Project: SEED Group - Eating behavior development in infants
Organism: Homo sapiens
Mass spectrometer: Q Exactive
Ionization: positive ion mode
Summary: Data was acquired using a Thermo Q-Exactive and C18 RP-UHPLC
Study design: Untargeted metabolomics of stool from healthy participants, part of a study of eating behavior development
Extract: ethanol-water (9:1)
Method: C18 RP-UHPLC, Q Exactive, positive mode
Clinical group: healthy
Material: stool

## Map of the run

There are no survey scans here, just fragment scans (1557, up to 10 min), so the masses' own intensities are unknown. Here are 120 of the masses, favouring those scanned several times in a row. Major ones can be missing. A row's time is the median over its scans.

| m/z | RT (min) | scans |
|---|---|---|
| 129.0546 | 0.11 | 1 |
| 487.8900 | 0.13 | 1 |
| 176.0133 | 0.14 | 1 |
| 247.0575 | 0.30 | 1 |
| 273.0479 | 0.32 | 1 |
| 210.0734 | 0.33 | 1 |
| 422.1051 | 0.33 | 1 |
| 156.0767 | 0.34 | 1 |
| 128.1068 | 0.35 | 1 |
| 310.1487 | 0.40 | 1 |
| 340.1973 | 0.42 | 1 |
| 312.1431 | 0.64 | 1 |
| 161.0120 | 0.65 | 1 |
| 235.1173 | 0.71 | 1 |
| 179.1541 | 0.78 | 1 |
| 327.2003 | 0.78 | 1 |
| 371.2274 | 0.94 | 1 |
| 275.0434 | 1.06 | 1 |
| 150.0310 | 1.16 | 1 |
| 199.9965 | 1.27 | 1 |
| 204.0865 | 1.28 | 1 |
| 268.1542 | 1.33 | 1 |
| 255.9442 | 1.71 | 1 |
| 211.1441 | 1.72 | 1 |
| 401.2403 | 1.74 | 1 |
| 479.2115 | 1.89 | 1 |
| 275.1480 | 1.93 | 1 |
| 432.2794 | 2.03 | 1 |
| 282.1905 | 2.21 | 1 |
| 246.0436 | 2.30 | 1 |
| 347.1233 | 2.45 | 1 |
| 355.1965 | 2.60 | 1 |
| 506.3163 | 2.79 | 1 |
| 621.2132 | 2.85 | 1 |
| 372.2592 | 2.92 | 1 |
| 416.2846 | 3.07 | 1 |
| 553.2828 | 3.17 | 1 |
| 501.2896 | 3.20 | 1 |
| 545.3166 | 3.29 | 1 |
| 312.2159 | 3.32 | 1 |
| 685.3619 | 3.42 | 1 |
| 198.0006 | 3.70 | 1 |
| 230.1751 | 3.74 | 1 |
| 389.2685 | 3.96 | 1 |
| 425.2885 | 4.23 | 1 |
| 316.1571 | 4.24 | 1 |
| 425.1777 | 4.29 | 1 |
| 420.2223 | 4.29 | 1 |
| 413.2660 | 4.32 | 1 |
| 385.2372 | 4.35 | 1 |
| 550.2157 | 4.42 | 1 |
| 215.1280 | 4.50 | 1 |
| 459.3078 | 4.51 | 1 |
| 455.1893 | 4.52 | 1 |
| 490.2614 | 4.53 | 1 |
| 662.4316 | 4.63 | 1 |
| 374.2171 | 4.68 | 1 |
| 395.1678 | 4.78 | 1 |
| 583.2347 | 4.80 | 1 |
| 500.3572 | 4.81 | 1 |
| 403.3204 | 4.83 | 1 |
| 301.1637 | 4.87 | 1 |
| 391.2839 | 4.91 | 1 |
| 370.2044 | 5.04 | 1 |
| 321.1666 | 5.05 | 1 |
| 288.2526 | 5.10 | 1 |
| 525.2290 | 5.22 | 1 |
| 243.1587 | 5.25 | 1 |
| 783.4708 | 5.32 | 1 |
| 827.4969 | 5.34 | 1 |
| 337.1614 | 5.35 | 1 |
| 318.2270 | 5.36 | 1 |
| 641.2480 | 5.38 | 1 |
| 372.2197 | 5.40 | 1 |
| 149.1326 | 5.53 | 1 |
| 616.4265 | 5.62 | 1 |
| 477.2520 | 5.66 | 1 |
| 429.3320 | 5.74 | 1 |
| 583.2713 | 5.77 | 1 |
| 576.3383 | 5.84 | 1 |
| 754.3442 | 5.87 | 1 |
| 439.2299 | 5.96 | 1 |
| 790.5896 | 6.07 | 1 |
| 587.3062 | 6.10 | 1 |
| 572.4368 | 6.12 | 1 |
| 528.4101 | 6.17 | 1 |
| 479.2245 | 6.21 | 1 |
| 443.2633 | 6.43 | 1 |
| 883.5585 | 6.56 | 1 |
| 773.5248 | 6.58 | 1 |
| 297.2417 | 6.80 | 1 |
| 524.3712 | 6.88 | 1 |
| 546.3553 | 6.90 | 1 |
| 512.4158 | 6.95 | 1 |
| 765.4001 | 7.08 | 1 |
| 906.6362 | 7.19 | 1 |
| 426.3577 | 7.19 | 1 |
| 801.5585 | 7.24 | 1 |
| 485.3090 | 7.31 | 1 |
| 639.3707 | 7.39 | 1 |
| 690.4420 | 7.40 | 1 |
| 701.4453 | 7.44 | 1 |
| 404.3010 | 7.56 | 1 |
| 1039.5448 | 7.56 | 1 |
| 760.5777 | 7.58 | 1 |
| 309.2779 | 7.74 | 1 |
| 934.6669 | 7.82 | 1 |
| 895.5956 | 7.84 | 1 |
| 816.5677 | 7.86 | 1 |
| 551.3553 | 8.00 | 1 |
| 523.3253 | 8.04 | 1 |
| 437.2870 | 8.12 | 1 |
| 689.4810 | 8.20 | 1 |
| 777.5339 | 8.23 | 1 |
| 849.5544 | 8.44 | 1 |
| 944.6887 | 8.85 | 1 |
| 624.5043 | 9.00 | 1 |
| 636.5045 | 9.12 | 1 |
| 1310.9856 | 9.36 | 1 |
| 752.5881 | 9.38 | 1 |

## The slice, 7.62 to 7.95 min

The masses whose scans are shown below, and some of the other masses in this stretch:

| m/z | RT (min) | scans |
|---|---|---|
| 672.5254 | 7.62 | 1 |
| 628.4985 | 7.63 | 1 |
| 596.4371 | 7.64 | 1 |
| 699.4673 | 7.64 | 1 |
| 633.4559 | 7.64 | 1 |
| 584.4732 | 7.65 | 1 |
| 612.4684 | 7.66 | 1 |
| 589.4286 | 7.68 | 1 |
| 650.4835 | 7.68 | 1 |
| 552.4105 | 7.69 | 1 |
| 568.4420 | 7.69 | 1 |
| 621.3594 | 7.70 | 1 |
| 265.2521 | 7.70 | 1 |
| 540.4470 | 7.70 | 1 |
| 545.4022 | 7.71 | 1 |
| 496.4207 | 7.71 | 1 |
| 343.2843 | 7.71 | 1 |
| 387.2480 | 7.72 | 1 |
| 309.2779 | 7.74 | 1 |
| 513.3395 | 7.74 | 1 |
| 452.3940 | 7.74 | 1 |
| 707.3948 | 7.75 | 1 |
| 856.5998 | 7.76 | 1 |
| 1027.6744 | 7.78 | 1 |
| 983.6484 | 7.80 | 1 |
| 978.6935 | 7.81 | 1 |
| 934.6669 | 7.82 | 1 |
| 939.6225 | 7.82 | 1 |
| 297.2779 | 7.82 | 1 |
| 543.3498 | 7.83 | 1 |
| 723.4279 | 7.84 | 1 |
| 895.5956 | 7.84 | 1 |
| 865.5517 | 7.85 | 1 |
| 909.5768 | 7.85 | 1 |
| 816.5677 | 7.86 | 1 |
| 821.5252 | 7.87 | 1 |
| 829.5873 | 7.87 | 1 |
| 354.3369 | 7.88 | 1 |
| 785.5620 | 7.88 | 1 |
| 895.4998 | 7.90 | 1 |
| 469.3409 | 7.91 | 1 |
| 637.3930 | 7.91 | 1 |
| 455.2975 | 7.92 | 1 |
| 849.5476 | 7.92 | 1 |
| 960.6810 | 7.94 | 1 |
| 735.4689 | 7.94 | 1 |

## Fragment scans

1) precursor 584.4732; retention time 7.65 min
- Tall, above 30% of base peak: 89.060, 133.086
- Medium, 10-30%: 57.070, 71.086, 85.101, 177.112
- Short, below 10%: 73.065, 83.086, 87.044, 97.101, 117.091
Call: [M+NH4]+ of C30H62O9; a weak lead is CCCCCCCCCCCCCCOCCOCCOCCOCCOCCOCCOCCOCCO or something close to it. (p = 0.50).
Peaks: 177.112 = C8H17O4+ | 117.091 = C6H13O2+ | 97.101 = C7H13+ | 89.060 = C4H9O2+ | 87.044 = C4H7O2+ | 85.101 = C6H13+ | 83.086 = C6H11+ | 73.065 = C4H9O+ | 71.086 = C5H11+ | 57.070 = C4H9+

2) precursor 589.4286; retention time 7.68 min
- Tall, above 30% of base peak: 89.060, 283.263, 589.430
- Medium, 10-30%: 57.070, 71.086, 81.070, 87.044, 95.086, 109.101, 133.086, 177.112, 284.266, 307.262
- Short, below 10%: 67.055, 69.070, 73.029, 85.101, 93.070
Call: Elutes with scan 1, and together they fit one molecule, C30H62O9, as [M+NH4]+ there and [M+Na]+ here. So this ion is probably C30H62NaO9+.
Peaks: 589.430 = precursor | 283.263 = C18H35O2+ | 177.112 = C8H17O4+ | 109.101 = C8H13+ | 95.086 = C7H11+ | 93.070 = C7H9+ | 89.060 = C4H9O2+ | 87.044 = C4H7O2+ | 85.101 = C6H13+ | 81.070 = C6H9+ | 73.029 = C3H5O2+ | 71.086 = C5H11+ | 69.070 = C5H9+ | 67.055 = C5H7+ | 57.070 = C4H9+

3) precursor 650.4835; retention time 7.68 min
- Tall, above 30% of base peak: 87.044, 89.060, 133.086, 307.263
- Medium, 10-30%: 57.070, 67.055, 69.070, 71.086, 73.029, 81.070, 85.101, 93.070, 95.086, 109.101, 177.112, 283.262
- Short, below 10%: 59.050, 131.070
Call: Ion C34H68NO10+, likely [M+NH4]+ of C34H64O10; structure open. (p = 0.86).
Peaks: 307.263 = C20H35O2+ | 283.262 = C18H35O2+ | 131.070 = C6H11O3+ | 109.101 = C8H13+ | 95.086 = C7H11+ | 93.070 = C7H9+ | 87.044 = C4H7O2+ | 85.101 = C6H13+ | 81.070 = C6H9+ | 73.029 = C3H5O2+ | 71.086 = C5H11+ | 69.070 = C5H9+ | 67.055 = C5H7+ | 59.050 = C3H7O+ | 57.070 = C4H9+
Structure candidates for C34H64O10 [M+NH4]+, most likely first: CCCCCC=CCC=CCCCCCCCC(=O)OCCOCCOCCOCCOCCOCCOCCOCCO (in silico), p=0.20 | not listed, p=0.80

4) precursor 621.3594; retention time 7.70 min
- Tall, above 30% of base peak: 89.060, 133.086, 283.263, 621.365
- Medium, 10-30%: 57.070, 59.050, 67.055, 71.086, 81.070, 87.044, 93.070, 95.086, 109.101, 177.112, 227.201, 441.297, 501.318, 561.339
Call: Neutral losses: C2H4O2 to 561.339, C6H12O6 to 441.297. Fragments with one fitting formula: 109.101 C8H13+, 95.086 C7H11+, 93.070 C7H9+, 89.060 C4H9O2+, 87.044 C4H7O2+, 81.070 C6H9+, 71.086 C5H11+, 67.055 C5H7+, 59.050 C3H7O+, 57.070 C4H9+. Possible markers: 89.060 (polyethylene glycol unit). Tentative formulas, best first: C29H53N2O12+ 0.29.

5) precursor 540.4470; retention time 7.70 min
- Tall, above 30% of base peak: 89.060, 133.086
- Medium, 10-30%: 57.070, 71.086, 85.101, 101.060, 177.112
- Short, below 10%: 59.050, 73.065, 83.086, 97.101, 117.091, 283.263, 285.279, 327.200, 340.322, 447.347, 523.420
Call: [M+NH4]+ of C28H58O8; a weak lead is CCCCCCCCCCCCCCOCCOCCOCCOCCOCCOCCOCCO or something close to it. (p = 0.52).
Peaks: 523.420 = C28H59O8+ loss of NH3 | 327.200 = C14H31O8+ | 285.279 = C18H37O2+ | 283.263 = C18H35O2+ | 117.091 = C6H13O2+ | 101.060 = C5H9O2+ | 97.101 = C7H13+ | 85.101 = C6H13+ | 83.086 = C6H11+ | 73.065 = C4H9O+ | 71.086 = C5H11+ | 59.050 = C3H7O+ | 57.070 = C4H9+
Structure candidates for C28H58O8 [M+NH4]+, most likely first: CCCCCCCCCCCCCCOCCOCCOCCOCCOCCOCCOCCO, p=0.29 | CCCCCCCCCCCCOCC(C)OCC(C)OCCOCCOCCOCCOCCO, p=0.17 | CCCCCCCCCCCCCOCC(C)OCCOCCOCCOCCOCCOCCO, p=0.10 | not listed, p=0.44

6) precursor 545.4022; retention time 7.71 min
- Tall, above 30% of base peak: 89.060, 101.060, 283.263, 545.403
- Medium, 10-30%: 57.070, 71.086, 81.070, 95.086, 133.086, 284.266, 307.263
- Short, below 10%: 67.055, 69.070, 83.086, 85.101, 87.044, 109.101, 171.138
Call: Comes out with scan 5, and together they fit one molecule, C28H58O8, as [M+NH4]+ there and [M+Na]+ here. [M+Na]+ of C28H58O8; a weak lead is CCCCCCCCCCCCCCOCCOCCOCCOCCOCCOCCOCCO or something close to it. (p = 0.52). Class: Organooxygen compounds. This ion alone may not settle the call.
Peaks: 545.403 = precursor | 283.263 = C18H35O2+ | 171.138 = C10H19O2+ | 109.101 = C8H13+ | 101.060 = C5H9O2+ | 95.086 = C7H11+ | 87.044 = C4H7O2+ | 85.101 = C6H13+ | 83.086 = C6H11+ | 81.070 = C6H9+ | 71.086 = C5H11+ | 69.070 = C5H9+ | 67.055 = C5H7+ | 57.070 = C4H9+

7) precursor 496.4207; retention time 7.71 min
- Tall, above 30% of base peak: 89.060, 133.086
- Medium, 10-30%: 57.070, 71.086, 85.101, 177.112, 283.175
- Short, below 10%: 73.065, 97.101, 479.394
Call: [M+NH4]+ of C26H54O7; a weak lead is 3,6,9,12,15,18-Hexaoxadotriacontan-1-ol, CCCCCCCCCCCCCCOCCOCCOCCOCCOCCOCCO or something close to it. (p = 0.58).
Peaks: 479.394 = C26H55O7+ loss of NH3 | 283.175 = C12H27O7+ | 97.101 = C7H13+ | 85.101 = C6H13+ | 73.065 = C4H9O+ | 71.086 = C5H11+ | 57.070 = C4H9+

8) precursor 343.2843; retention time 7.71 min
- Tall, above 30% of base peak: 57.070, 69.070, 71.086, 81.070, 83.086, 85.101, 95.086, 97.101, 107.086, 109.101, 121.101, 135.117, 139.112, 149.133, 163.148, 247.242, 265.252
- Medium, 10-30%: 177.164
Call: [M+H]+ of C20H38O4; a weak lead is 9-acetyloxyoctadecanoic acid, CCCCCCCCCC(CCCCCCCC(=O)O)OC(C)=O or something close to it. (p = 0.52). Class: Fatty Acyls.
Peaks: 265.252 = C18H33O+ loss of C2H6O3 | 247.242 = C18H31+ | 177.164 = C13H21+ | 163.148 = C12H19+ | 149.133 = C11H17+ | 139.112 = C9H15O+ | 135.117 = C10H15+ | 121.101 = C9H13+ | 109.101 = C8H13+ | 107.086 = C8H11+ | 97.101 = C7H13+ | 95.086 = C7H11+ | 85.101 = C6H13+ | 83.086 = C6H11+ | 81.070 = C6H9+ | 71.086 = C5H11+ | 69.070 = C5H9+ | 57.070 = C4H9+
Structure candidates for C20H38O4 [M+H]+, most likely first: 9-acetyloxyoctadecanoic acid, CCCCCCCCCC(CCCCCCCC(=O)O)OC(C)=O, p=0.09 | 12-acetyloxyoctadecanoic acid, CCCCCCC(CCCCCCCCCCC(=O)O)OC(C)=O, p=0.07 | 8-acetyloxyoctadecanoic acid, CCCCCCCCCCC(CCCCCCC(=O)O)OC(C)=O, p=0.05 | 10-acetyloxyoctadecanoic acid, CCCCCCCCC(CCCCCCCCC(=O)O)OC(C)=O, p=0.03 | not listed, p=0.76

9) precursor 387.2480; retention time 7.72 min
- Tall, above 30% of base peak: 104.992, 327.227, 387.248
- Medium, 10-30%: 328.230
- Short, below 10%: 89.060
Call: Comes out with scan 8, and the two masses fit one molecule, C20H38O4, as [M+H]+ there and [M+2Na-H]+ here. Going by this scan only: Neutral losses: C2H4O2 to 327.227. Tentative formulas, best first: C19H35N2O6+ 0.64. The first would be C19H34N2O6 as [M+H]+. If C19H35N2O6+: assigned product ions: 327.227 C17H31N2O4+, 89.060 C4H9O2+.

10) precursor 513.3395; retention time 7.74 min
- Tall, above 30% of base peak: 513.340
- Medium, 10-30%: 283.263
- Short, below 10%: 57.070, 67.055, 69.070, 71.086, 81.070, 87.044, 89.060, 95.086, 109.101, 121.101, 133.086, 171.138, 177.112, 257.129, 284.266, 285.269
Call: Tentative composition C26H50NaO8+. This ion alone may not settle the call. (p = 0.85).
Peaks: 513.340 = precursor | 283.263 = C18H35O2+ | 177.112 = C8H17O4+ | 171.138 = C10H19O2+ | 121.101 = C9H13+ | 109.101 = C8H13+ | 95.086 = C7H11+ | 89.060 = C4H9O2+ | 87.044 = C4H7O2+ | 81.070 = C6H9+ | 71.086 = C5H11+ | 69.070 = C5H9+ | 67.055 = C5H7+ | 57.070 = C4H9+

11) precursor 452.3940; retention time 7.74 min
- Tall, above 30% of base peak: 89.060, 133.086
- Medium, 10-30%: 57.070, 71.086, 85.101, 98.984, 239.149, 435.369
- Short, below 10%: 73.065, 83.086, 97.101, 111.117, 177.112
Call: [M+NH4]+ of C24H50O6; a weak lead is CCCCCCCCCCCCCCOCCOCCOCCOCCOCCO or something close to it. (p = 0.55). Class: Organooxygen compounds.
Peaks: 435.369 = C24H51O6+ loss of NH3 | 239.149 = C10H23O6+ | 111.117 = C8H15+ | 97.101 = C7H13+ | 85.101 = C6H13+ | 83.086 = C6H11+ | 73.065 = C4H9O+ | 71.086 = C5H11+ | 57.070 = C4H9+

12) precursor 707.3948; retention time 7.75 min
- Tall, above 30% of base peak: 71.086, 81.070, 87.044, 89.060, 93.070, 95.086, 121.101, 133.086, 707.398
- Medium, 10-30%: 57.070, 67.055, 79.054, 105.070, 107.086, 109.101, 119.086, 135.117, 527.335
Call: Fragments with one fitting formula: 135.117 C10H15+, 121.101 C9H13+, 119.086 C9H11+, 109.101 C8H13+, 107.086 C8H11+, 105.070 C8H9+, 95.086 C7H11+, 93.070 C7H9+, 89.060 C4H9O2+, 87.044 C4H7O2+, 81.070 C6H9+, 79.054 C6H7+, 71.086 C5H11+, 67.055 C5H7+, 57.070 C4H9+. Possible markers: 89.060 (polyethylene glycol unit). Tentative formulas, best first: C31H64O15P+ 0.29.

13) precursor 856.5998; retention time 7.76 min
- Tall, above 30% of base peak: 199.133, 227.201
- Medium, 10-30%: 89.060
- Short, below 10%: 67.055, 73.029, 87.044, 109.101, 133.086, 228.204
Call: Ion C43H86NO15+, likely [M+NH4]+ of C43H82O15; structure open. This scan alone may not settle the call. (p = 0.76).
Peaks: 227.201 = C14H27O2+ | 199.133 = C11H19O3+ | 109.101 = C8H13+ | 89.060 = C4H9O2+ | 87.044 = C4H7O2+ | 73.029 = C3H5O2+ | 67.055 = C5H7+
Structure candidates for C43H82O15 [M+NH4]+, most likely first: CCCCCCCCCCCCCC(=O)OCCOCCOCCOCCOCCOCCOCCOCCOCCOCCOC(=O)CCCCCCCC(=O)O (in silico), p=0.10 | not listed, p=0.90

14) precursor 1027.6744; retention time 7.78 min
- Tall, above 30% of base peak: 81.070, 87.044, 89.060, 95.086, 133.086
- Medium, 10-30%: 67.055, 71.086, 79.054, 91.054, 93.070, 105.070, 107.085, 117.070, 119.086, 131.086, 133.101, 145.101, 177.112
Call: Ion C50H100NaO19+, likely [M+Na]+ of C50H100O19; structure open. This ion alone may not settle the call. (p = 0.78).
Peaks: 177.112 = C8H17O4+ | 145.101 = C11H13+ | 131.086 = C10H11+ | 119.086 = C9H11+ | 117.070 = C9H9+ | 107.085 = C8H11+ | 105.070 = C8H9+ | 95.086 = C7H11+ | 93.070 = C7H9+ | 91.054 = C7H7+ | 89.060 = C4H9O2+ | 87.044 = C4H7O2+ | 81.070 = C6H9+ | 79.054 = C6H7+ | 71.086 = C5H11+ | 67.055 = C5H7+

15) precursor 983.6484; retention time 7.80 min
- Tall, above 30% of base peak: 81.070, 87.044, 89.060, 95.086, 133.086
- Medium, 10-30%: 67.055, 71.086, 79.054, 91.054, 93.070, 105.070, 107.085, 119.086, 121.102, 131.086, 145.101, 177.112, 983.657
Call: Ion C48H96NaO18+, likely [M+Na]+ of C48H96O18; structure open. This ion alone may not settle the call. (p = 0.86).
Peaks: 983.657 = precursor | 177.112 = C8H17O4+ | 145.101 = C11H13+ | 131.086 = C10H11+ | 121.102 = C9H13+ | 119.086 = C9H11+ | 107.085 = C8H11+ | 105.070 = C8H9+ | 95.086 = C7H11+ | 93.070 = C7H9+ | 91.054 = C7H7+ | 89.060 = C4H9O2+ | 87.044 = C4H7O2+ | 81.070 = C6H9+ | 79.054 = C6H7+ | 71.086 = C5H11+ | 67.055 = C5H7+

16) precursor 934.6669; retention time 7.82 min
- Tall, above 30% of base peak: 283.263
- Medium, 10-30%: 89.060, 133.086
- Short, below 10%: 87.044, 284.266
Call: Likely CCCCCCCCCCCCCCCC(=O)OCCOCCOCCOCCOCCOCCOCCOCCOCCOCCOCCOCCOCCOCCOCCO or a close isomer (C46H92O17, [M+NH4]+). (p = 0.71).
Peaks: 283.263 = C18H35O2+ | 89.060 = C4H9O2+ | 87.044 = C4H7O2+

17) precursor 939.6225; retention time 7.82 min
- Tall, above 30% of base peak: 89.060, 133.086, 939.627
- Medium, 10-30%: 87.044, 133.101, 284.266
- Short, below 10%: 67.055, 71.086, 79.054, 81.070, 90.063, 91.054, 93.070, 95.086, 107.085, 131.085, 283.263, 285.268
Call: Elutes with scan 16, and the two masses fit one molecule, C46H92O17, as [M+NH4]+ there and [M+Na]+ here. [M+Na]+ of C46H92O17; a weak lead is CCCCCCCCCCCCCCCC(=O)OCCOCCOCCOCCOCCOCCOCCOCCOCCOCCOCCOCCOCCOCCOCCO or something close to it. This ion alone may not settle the call. (p = 0.66).
Peaks: 939.627 = precursor | 283.263 = C18H35O2+ | 131.085 = C10H11+ | 107.085 = C8H11+ | 95.086 = C7H11+ | 93.070 = C7H9+ | 91.054 = C7H7+ | 89.060 = C4H9O2+ | 87.044 = C4H7O2+ | 81.070 = C6H9+ | 79.054 = C6H7+ | 71.086 = C5H11+ | 67.055 = C5H7+

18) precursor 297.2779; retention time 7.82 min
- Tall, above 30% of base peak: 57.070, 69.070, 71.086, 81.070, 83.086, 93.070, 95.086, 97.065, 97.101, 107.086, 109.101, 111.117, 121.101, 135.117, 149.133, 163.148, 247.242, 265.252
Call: A weak lead: FA 18:1 methyl ester, C19H36O2, [M+H]+. (p = 0.65).
Peaks: 265.252 = C18H33O+ loss of CH4O | 247.242 = C18H31+ | 163.148 = C12H19+ | 149.133 = C11H17+ | 135.117 = C10H15+ | 121.101 = C9H13+ | 111.117 = C8H15+ loss of C11H22O2 | 109.101 = C8H13+ loss of C11H24O2 | 107.086 = C8H11+ | 97.101 = C7H13+ | 97.065 = C6H9O+ | 95.086 = C7H11+ | 93.070 = C7H9+ | 83.086 = C6H11+ | 81.070 = C6H9+ | 71.086 = C5H11+ | 69.070 = C5H9+ | 57.070 = C4H9+

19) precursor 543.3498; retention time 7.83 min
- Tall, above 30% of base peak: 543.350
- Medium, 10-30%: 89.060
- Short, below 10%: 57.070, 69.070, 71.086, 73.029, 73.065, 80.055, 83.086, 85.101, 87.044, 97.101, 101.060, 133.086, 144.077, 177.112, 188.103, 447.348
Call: Fragments with one fitting formula: 101.060 C5H9O2+, 97.101 C7H13+, 89.060 C4H9O2+, 87.044 C4H7O2+, 85.101 C6H13+, 83.086 C6H11+, 73.065 C4H9O+, 73.029 C3H5O2+, 71.086 C5H11+, 69.070 C5H9+, 57.070 C4H9+. Possible markers: 89.060 (polyethylene glycol unit).

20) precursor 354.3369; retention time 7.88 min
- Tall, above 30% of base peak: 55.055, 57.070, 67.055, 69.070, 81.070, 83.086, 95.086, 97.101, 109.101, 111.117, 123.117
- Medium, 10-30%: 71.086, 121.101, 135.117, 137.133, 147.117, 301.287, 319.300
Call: Ion formula C22H44NO2+; adduct and structure open. (p = 1.00).
Peaks: 319.300 = C22H39O+ loss of H2O + NH3 | 147.117 = C11H15+ | 137.133 = C10H17+ | 135.117 = C10H15+ | 123.117 = C9H15+ | 121.101 = C9H13+ | 111.117 = C8H15+ | 109.101 = C8H13+ | 97.101 = C7H13+ | 95.086 = C7H11+ | 83.086 = C6H11+ | 81.070 = C6H9+ | 71.086 = C5H11+ | 69.070 = C5H9+ | 67.055 = C5H7+ | 57.070 = C4H9+ | 55.055 = C4H7+

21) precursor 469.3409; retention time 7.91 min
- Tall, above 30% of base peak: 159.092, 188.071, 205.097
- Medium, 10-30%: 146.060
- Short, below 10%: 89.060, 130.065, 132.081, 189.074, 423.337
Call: Ion C29H45N2O3+, likely [M+H]+ of C29H44N2O3; structure open. (p = 0.98).
Peaks: 423.337 = C28H43N2O+ loss of CH2O2 | 205.097 = C11H13N2O2+ | 188.071 = C11H10NO2+ | 159.092 = C10H11N2+ | 146.060 = C9H8NO+ | 132.081 = C9H10N+ | 130.065 = C9H8N+

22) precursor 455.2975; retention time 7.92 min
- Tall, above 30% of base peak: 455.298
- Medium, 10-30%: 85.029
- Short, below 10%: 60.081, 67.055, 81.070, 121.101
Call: Ion formula C23H44NaO7+; adduct and structure open. This ion alone may not settle the call. (p = 0.91).
Peaks: 455.298 = precursor | 121.101 = C9H13+ | 85.029 = C4H5O2+ | 81.070 = C6H9+ | 67.055 = C5H7+

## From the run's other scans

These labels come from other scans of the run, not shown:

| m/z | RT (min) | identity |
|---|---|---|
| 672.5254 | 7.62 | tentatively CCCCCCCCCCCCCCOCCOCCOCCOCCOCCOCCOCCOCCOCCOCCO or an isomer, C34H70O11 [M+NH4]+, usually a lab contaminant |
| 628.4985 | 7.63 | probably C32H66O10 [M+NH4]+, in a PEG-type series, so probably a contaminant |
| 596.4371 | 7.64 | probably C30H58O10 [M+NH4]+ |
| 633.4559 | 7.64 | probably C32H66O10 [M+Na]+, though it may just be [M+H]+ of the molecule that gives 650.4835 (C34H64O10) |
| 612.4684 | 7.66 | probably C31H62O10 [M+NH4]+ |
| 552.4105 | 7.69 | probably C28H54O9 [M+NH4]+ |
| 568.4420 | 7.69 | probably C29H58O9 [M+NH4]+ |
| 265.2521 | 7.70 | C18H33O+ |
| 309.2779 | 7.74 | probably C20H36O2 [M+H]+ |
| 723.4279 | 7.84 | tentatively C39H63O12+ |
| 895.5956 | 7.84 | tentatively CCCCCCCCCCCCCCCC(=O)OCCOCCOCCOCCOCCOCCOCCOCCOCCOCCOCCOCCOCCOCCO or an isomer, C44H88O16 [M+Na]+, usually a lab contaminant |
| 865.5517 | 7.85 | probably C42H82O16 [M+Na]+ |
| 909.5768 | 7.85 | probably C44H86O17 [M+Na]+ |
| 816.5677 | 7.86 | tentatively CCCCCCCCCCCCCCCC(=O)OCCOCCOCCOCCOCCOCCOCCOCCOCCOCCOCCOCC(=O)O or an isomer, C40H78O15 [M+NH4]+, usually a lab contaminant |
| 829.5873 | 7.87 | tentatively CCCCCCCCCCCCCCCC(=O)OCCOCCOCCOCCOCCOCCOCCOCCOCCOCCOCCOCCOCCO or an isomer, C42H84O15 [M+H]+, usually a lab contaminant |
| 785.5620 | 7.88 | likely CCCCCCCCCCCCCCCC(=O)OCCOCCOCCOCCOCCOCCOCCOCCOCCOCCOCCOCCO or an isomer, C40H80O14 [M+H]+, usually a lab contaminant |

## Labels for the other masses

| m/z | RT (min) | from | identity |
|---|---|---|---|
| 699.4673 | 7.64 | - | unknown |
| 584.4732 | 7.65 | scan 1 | tentatively CCCCCCCCCCCCCCOCCOCCOCCOCCOCCOCCOCCOCCO or an isomer, C30H62O9 [M+NH4]+, usually a lab contaminant |
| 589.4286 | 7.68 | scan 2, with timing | probably [M+Na]+ of the molecule that gives 584.4732 (tentatively CCCCCCCCCCCCCCOCCOCCOCCOCCOCCOCCOCCOCCO or an isomer), usually a lab contaminant |
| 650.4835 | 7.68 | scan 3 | probably C34H64O10 [M+NH4]+ |
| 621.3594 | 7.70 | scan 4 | unknown |
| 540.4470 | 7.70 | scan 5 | tentatively CCCCCCCCCCCCCCOCCOCCOCCOCCOCCOCCOCCO or an isomer, C28H58O8 [M+NH4]+, usually a lab contaminant |
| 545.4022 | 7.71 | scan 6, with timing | probably [M+Na]+ of the molecule that gives 540.4470 (tentatively CCCCCCCCCCCCCCOCCOCCOCCOCCOCCOCCOCCO or an isomer), usually a lab contaminant |
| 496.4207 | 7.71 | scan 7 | tentatively 3,6,9,12,15,18-Hexaoxadotriacontan-1-ol or an isomer, C26H54O7 [M+NH4]+, usually a lab contaminant |
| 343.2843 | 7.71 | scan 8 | tentatively 9-acetyloxyoctadecanoic acid or an isomer, C20H38O4 [M+H]+ |
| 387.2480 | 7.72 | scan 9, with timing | probably [M+2Na-H]+ of the molecule that gives 343.2843 (tentatively 9-acetyloxyoctadecanoic acid or an isomer) |
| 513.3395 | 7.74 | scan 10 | tentatively C26H50NaO8+ |
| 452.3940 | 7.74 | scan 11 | tentatively CCCCCCCCCCCCCCOCCOCCOCCOCCOCCO or an isomer, C24H50O6 [M+NH4]+, usually a lab contaminant |
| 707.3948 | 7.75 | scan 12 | unknown |
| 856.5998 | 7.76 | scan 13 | probably C43H82O15 [M+NH4]+ |
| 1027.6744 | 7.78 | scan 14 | probably C50H100O19 [M+Na]+ |
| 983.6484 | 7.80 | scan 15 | probably C48H96O18 [M+Na]+ |
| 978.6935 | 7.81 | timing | probably [M+NH4]+ of the molecule that gives 983.6484 (C48H96O18) |
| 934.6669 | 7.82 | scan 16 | likely CCCCCCCCCCCCCCCC(=O)OCCOCCOCCOCCOCCOCCOCCOCCOCCOCCOCCOCCOCCOCCOCCO or an isomer, C46H92O17 [M+NH4]+, usually a lab contaminant |
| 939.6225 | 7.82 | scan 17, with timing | probably [M+Na]+ of the molecule that gives 934.6669 (C46H92O17), usually a lab contaminant |
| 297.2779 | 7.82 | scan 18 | tentatively FA 18:1 methyl ester, C19H36O2 [M+H]+ |
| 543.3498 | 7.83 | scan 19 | unknown |
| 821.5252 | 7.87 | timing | probably [M+Na]+ of the molecule that gives 816.5677 (C40H78O15), usually a lab contaminant |
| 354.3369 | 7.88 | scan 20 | C22H44NO2+ |
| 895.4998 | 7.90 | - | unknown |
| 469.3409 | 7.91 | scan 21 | probably C29H44N2O3 [M+H]+ |
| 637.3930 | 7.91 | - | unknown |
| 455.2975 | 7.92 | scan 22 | probably C23H44NaO7+ |
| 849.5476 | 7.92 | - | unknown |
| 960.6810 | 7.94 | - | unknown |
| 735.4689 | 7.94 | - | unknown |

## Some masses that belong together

- At 7.65 min, 2 masses probably come from one molecule, tentatively CCCCCCCCCCCCCCOCCOCCOCCOCCOCCOCCOCCOCCO or an isomer (C30H62O9), usually a lab contaminant: 584.4732 [M+NH4]+ and 589.4286 [M+Na]+.
- At 7.70 min, 2 masses probably come from one molecule, tentatively CCCCCCCCCCCCCCOCCOCCOCCOCCOCCOCCOCCO or an isomer (C28H58O8), usually a lab contaminant: 540.4470 [M+NH4]+ and 545.4022 [M+Na]+.
- At 7.71 min, 2 masses probably come from one molecule, tentatively 9-acetyloxyoctadecanoic acid or an isomer (C20H38O4): 343.2843 [M+H]+ and 387.2480 [M+2Na-H]+.
- At 7.80 min, 2 masses probably come from one molecule, C48H96O18: 983.6484 [M+Na]+ and 978.6935 [M+NH4]+.
- At 7.82 min, 2 masses probably come from one molecule, likely CCCCCCCCCCCCCCCC(=O)OCCOCCOCCOCCOCCOCCOCCOCCOCCOCCOCCOCCOCCOCCOCCO or an isomer (C46H92O17), usually a lab contaminant: 934.6669 [M+NH4]+ and 939.6225 [M+Na]+.
- At 7.86 min, 2 masses probably come from one molecule, tentatively CCCCCCCCCCCCCCCC(=O)OCCOCCOCCOCCOCCOCCOCCOCCOCCOCCOCCOCC(=O)O or an isomer (C40H78O15), usually a lab contaminant: 816.5677 [M+NH4]+ and 821.5252 [M+Na]+.